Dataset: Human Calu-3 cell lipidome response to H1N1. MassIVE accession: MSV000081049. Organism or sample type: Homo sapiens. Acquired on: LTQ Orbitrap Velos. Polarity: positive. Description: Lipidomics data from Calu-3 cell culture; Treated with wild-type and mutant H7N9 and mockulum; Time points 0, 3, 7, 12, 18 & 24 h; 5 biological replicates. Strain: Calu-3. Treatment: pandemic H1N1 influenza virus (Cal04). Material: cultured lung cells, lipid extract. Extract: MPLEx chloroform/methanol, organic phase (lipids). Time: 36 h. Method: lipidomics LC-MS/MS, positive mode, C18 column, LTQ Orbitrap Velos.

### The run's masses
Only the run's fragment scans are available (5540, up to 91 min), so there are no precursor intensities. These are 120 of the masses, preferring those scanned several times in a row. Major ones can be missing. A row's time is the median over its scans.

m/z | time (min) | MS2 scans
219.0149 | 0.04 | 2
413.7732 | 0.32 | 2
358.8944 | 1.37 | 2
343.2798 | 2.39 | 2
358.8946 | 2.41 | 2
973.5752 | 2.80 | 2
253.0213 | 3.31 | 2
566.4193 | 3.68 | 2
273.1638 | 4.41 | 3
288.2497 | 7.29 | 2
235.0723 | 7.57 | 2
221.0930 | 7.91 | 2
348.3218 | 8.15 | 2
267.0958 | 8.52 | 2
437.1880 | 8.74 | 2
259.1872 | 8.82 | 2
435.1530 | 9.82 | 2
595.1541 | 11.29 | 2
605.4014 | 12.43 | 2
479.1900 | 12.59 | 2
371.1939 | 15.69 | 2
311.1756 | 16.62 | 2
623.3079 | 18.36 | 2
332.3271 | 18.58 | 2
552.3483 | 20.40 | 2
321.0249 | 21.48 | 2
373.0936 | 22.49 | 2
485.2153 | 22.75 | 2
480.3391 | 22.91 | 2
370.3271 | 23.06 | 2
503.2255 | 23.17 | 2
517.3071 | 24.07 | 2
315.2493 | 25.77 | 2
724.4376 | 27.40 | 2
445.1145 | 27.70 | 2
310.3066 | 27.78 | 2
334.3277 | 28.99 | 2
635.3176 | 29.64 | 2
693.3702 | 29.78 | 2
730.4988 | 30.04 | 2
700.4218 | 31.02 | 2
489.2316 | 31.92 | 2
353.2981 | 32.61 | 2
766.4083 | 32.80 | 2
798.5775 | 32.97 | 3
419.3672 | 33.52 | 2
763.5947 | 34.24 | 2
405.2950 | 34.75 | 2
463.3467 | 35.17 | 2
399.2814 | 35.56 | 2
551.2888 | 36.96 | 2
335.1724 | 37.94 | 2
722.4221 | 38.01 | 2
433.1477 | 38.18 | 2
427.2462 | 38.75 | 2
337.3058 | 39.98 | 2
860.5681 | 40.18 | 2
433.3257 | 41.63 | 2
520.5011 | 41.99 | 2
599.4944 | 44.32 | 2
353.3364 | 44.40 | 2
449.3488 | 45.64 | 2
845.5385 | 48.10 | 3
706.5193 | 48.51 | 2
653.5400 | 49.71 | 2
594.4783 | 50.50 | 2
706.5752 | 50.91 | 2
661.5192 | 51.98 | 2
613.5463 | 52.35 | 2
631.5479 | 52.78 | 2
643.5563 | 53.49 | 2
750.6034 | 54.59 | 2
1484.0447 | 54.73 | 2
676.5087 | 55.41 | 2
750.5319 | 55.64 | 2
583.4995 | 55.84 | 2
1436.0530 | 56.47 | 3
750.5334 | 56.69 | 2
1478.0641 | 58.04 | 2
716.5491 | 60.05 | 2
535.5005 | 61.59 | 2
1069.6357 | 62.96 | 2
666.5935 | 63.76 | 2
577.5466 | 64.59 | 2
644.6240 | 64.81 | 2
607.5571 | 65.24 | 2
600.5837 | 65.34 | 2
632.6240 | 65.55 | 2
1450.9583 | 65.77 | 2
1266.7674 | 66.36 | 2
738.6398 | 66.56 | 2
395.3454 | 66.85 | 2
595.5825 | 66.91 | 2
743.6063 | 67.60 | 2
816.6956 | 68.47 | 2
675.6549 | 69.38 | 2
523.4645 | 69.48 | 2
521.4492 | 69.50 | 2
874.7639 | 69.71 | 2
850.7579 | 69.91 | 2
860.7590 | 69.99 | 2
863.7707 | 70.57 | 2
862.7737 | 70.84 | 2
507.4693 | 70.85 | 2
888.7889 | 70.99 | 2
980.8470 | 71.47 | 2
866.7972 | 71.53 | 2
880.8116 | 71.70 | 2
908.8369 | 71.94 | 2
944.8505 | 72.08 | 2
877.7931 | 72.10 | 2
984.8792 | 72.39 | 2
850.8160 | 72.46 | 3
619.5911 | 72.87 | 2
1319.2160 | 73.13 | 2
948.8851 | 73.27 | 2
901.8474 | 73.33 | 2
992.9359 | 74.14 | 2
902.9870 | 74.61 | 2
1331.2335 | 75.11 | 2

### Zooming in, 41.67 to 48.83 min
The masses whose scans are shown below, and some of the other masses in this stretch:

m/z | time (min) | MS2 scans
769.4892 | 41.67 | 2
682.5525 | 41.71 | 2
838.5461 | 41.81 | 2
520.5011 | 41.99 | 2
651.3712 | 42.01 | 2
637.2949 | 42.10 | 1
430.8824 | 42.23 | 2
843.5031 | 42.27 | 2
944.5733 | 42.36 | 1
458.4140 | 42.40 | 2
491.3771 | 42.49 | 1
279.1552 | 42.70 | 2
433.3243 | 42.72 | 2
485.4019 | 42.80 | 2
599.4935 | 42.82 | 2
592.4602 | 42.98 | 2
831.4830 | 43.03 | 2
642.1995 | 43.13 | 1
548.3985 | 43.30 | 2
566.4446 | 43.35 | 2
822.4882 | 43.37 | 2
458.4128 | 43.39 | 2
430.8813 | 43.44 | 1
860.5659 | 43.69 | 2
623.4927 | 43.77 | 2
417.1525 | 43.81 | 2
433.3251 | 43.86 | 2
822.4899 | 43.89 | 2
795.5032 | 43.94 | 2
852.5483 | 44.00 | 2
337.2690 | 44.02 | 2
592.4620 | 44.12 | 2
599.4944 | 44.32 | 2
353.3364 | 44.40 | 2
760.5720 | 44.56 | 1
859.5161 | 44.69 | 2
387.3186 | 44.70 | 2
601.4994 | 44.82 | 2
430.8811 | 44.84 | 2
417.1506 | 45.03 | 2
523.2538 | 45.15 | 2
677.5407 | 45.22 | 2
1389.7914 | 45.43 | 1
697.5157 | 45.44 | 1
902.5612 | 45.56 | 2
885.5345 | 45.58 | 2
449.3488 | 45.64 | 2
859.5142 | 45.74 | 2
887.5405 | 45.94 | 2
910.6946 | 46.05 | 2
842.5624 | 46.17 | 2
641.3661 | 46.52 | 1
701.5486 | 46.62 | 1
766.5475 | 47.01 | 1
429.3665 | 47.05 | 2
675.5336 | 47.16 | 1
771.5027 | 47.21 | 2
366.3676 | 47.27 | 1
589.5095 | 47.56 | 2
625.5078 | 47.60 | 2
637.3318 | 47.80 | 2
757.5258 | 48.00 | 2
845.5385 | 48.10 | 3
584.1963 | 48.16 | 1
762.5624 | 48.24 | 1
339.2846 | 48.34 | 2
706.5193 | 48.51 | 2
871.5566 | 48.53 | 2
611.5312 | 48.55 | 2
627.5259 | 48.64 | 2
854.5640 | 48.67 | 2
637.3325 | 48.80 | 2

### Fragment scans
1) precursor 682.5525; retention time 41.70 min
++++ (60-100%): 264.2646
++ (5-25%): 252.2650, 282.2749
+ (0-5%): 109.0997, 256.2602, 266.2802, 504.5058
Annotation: Reads as inorganic or metal-containing ion. A better scan would help confirm this.

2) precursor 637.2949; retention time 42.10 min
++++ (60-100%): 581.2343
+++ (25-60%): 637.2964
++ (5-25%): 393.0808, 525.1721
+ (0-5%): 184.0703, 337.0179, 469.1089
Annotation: Precursor loses C4H8 to 581.2343. Formula candidates: C34H46NaO10+ 0.19.

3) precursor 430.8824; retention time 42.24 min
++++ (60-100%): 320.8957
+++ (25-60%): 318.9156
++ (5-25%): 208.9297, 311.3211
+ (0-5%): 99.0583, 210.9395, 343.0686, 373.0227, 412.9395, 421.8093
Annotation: Reads as inorganic or metal-containing ion. A better scan would help confirm this.

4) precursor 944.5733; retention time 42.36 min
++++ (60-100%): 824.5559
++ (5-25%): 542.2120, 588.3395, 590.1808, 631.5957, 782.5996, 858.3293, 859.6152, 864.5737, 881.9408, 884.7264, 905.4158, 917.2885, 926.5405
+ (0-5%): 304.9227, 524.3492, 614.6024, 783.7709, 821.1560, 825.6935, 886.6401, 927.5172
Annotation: Best ion formula, uncertain: C52H82NO14+. A better scan would help confirm this.
Chance of each structure for C52H81NO14 [M+H]+:
- COC1CC(CC(C)C2CC(=O)C(C)C=C(C)C(O)C(OC)C(=O)C(C)CC(C)C=CC=CC=C(C)C(O)CC3CCC(C)C(O)(O3)C(=O)C(=O)N3CCCCC3C(=O)O2)CCC1OCCO 0.09
- COC1CC(CC(C)C2CC(=O)C(C)C=C(C)C(O)C(OC)C(=O)C(C)CC(C)C=CC=CC=C(C)C(OCCO)CC3CCC(C)C(O)(O3)C(=O)C(=O)N3CCCCC3C(=O)O2)CCC1O 0.04
- COC1CC2CCC(C)C(O)(O2)C(=O)C(=O)N2CCCCC2C(=O)OC(C(C)CC2CCC(OCCO)C(OC)C2)CC(=O)C(C)C=C(C)C(O)C(O)C(=O)C(C)CC(C)C=CC=CC=C1C 0.03
- other 0.84
Assigned peaks:
- 588.3395 C29H50NO11+
- 824.5559 C45H78NO12+
- 926.5405 C52H78O14+•

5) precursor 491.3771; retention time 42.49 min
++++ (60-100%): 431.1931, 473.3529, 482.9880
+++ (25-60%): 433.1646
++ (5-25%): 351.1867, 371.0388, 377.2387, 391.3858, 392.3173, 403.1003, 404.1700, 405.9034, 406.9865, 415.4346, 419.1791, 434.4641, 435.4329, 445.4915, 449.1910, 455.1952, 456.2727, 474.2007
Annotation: Not annotated.

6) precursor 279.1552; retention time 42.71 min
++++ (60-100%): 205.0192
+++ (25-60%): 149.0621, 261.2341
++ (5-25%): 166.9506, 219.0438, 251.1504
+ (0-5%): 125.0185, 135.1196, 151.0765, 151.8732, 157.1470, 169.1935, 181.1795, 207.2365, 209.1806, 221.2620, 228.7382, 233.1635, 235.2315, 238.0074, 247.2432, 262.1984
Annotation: Best ion formula, uncertain: C14H24NaO4+. A better scan would help confirm this. Much of the strong signal is not assigned to this ion.

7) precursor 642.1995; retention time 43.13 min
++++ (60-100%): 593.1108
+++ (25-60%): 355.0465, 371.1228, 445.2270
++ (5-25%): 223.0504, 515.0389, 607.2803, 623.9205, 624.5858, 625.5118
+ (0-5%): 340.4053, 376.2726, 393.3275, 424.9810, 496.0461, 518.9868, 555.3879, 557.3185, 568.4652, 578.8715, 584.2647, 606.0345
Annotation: Best ion formula, uncertain: C28H36NO16+. A better scan would help confirm this. Much of the strong signal is not assigned to this ion.

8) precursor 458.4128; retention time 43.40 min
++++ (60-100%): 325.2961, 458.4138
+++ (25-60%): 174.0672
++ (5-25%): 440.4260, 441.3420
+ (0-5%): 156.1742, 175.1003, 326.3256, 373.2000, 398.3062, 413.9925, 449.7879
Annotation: Formula candidates: C27H57NO2P+ 0.11.

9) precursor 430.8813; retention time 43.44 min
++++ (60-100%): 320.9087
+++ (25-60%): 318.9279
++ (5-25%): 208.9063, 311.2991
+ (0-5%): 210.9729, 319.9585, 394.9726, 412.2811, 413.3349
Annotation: Reads as inorganic or metal-containing ion.

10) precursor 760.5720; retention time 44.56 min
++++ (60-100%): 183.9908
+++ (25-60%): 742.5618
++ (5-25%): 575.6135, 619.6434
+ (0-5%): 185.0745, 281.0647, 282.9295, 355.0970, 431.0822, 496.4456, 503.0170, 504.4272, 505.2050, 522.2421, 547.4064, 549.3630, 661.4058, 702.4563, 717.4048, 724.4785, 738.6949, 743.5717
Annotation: Best ion formula, uncertain: C45H78NO8+. Much of the strong signal is not assigned to this ion.

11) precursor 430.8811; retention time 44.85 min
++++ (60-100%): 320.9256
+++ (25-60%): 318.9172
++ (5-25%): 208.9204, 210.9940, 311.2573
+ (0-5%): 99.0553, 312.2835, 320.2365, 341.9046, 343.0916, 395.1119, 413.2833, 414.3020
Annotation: Reads as inorganic or metal-containing ion. A better scan would help confirm this.

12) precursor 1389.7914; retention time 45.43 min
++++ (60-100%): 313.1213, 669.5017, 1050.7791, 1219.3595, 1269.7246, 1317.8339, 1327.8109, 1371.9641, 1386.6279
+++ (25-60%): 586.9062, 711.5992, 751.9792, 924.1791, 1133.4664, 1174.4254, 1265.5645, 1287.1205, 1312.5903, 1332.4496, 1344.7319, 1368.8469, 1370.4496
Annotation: Precursor loses C2H7N to 1344.7319.

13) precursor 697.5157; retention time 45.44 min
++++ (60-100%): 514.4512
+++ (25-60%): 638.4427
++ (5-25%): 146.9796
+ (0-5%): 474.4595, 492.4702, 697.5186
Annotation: Precursor loses C3H9N to 638.4427. Formula candidates: C42H69N2O6+ 0.25.

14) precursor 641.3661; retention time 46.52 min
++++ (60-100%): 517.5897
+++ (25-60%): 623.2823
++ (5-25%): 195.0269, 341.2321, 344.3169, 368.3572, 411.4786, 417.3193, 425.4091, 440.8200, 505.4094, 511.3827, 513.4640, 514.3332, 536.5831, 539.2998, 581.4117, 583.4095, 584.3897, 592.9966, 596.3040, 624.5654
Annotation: Best ion formula, uncertain: C35H54NaO9+. Much of the strong signal is not assigned to this ion.

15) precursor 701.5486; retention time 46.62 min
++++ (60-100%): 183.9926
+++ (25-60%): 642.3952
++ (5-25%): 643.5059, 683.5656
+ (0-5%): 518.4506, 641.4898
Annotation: Formula candidates: C40H78O7P+ 0.22.

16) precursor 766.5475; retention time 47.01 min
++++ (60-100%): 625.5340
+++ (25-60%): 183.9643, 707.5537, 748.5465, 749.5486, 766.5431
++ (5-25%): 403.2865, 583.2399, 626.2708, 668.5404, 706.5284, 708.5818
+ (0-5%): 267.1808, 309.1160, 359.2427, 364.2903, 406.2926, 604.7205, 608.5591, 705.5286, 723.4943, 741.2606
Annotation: Best ion formula, uncertain: C43H76NO10+.

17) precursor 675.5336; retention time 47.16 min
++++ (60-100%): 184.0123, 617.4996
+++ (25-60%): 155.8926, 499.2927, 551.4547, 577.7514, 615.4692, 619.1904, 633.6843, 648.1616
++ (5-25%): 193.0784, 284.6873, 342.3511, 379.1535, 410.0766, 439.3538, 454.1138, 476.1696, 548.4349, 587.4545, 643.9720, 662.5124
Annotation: Best ion formula, uncertain: C43H72NaO4+. This ion alone may not settle the call.

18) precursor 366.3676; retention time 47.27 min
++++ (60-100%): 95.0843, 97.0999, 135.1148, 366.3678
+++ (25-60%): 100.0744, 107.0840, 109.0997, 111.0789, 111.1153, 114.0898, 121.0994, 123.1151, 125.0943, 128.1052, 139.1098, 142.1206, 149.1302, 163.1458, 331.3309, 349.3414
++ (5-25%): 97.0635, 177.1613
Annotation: Precursor loses NH3 to 349.3414, H2O + NH3 to 331.3309.

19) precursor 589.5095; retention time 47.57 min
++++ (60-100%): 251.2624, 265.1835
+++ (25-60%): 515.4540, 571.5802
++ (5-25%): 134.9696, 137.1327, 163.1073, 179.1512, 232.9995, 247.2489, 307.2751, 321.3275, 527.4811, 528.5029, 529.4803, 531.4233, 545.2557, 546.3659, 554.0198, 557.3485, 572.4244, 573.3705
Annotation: Small ions: 163.1073 C6H15N2O3+, 137.1327 C10H17+.

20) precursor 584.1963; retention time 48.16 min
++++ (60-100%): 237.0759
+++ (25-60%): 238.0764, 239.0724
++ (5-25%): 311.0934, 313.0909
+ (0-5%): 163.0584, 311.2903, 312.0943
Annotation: Best ion formula, uncertain: C26H34NO14+.
Assigned peaks:
- 237.0759 C12H13O5+
- 313.0909 C14H17O8+

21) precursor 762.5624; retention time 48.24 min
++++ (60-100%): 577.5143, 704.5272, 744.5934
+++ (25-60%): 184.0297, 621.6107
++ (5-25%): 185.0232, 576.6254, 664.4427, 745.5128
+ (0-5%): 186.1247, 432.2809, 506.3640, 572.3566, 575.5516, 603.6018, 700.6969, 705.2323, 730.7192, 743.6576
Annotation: Best ion formula, uncertain: C41H81NO9P+. A better scan would help confirm this.

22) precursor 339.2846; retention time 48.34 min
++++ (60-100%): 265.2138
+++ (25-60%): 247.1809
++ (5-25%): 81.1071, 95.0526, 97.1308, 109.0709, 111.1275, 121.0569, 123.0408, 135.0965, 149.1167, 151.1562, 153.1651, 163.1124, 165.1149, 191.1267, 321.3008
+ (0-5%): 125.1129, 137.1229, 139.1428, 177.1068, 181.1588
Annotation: Small ions: 149.1167 C7H17O3+.

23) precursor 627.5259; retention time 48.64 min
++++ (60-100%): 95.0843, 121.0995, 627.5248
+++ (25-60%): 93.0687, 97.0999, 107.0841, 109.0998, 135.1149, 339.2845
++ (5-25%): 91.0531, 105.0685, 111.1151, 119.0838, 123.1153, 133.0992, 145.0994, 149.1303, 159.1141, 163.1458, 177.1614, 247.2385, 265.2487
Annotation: Best ion formula, uncertain: C41H69O4+. The selected precursor is its M+2 isotope peak.

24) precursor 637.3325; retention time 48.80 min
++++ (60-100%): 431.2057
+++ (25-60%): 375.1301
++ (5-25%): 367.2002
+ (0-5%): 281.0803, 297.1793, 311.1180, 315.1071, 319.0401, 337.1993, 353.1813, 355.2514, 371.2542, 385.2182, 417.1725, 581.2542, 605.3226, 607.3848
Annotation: Formula candidates: C32H49N2O11+ 0.11.

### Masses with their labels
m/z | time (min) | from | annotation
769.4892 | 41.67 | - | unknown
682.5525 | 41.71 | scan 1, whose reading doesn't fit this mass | unknown
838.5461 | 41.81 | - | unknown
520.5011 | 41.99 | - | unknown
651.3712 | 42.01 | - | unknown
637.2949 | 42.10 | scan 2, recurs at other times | unknown (perhaps background, or a peak's tail)
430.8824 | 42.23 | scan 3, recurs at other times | probably an inorganic or metal-containing ion (perhaps background, or a peak's tail)
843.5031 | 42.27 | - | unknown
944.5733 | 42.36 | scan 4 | tentatively C52H82NO14+
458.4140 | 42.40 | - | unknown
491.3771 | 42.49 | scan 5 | unknown
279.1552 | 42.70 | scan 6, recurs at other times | tentatively C14H24NaO4+ (the spectrum may be mixed) (perhaps background, or a peak's tail)
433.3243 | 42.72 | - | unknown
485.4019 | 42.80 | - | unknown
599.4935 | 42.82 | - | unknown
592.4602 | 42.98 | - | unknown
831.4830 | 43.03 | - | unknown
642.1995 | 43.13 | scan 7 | tentatively C28H36NO16+ (the spectrum may be mixed)
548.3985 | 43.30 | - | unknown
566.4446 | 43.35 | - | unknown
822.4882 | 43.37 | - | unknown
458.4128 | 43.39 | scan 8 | unknown
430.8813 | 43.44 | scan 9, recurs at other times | probably an inorganic or metal-containing ion (perhaps background, or a peak's tail)
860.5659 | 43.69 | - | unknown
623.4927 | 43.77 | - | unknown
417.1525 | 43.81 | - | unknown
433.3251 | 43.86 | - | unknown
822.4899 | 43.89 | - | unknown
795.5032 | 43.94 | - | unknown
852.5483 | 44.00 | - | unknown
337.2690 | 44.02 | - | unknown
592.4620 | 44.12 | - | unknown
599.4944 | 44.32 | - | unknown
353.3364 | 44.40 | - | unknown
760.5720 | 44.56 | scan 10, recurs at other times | tentatively C45H78NO8+ (the spectrum may be mixed) (perhaps background, or a peak's tail)
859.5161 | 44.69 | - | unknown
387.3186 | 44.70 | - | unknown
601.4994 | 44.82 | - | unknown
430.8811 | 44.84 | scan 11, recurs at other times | probably an inorganic or metal-containing ion (perhaps background, or a peak's tail)
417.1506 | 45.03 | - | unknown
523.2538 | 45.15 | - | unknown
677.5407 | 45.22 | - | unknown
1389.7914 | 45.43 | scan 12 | unknown
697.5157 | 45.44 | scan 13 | unknown
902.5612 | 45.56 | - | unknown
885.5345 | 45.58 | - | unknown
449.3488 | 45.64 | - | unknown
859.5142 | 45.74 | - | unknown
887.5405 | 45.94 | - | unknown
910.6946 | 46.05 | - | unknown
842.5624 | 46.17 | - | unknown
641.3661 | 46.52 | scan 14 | tentatively C35H54NaO9+ (the spectrum may be mixed)
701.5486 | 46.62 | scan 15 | unknown
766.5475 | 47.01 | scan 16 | tentatively C43H76NO10+
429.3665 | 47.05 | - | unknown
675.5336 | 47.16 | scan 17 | tentatively C43H72NaO4+
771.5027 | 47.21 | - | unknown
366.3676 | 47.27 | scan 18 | unknown
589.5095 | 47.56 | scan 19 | unknown
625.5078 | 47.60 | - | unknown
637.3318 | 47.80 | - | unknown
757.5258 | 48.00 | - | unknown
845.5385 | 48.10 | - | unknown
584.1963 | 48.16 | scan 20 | tentatively C26H34NO14+
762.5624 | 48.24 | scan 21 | tentatively C41H81NO9P+
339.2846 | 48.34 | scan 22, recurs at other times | unknown (perhaps background, or a peak's tail)
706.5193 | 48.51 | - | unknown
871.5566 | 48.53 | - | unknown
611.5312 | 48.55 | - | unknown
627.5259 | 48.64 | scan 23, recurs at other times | perhaps an isotope peak of C41H69O4+ (perhaps background, or a peak's tail)
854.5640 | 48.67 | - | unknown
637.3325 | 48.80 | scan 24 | unknown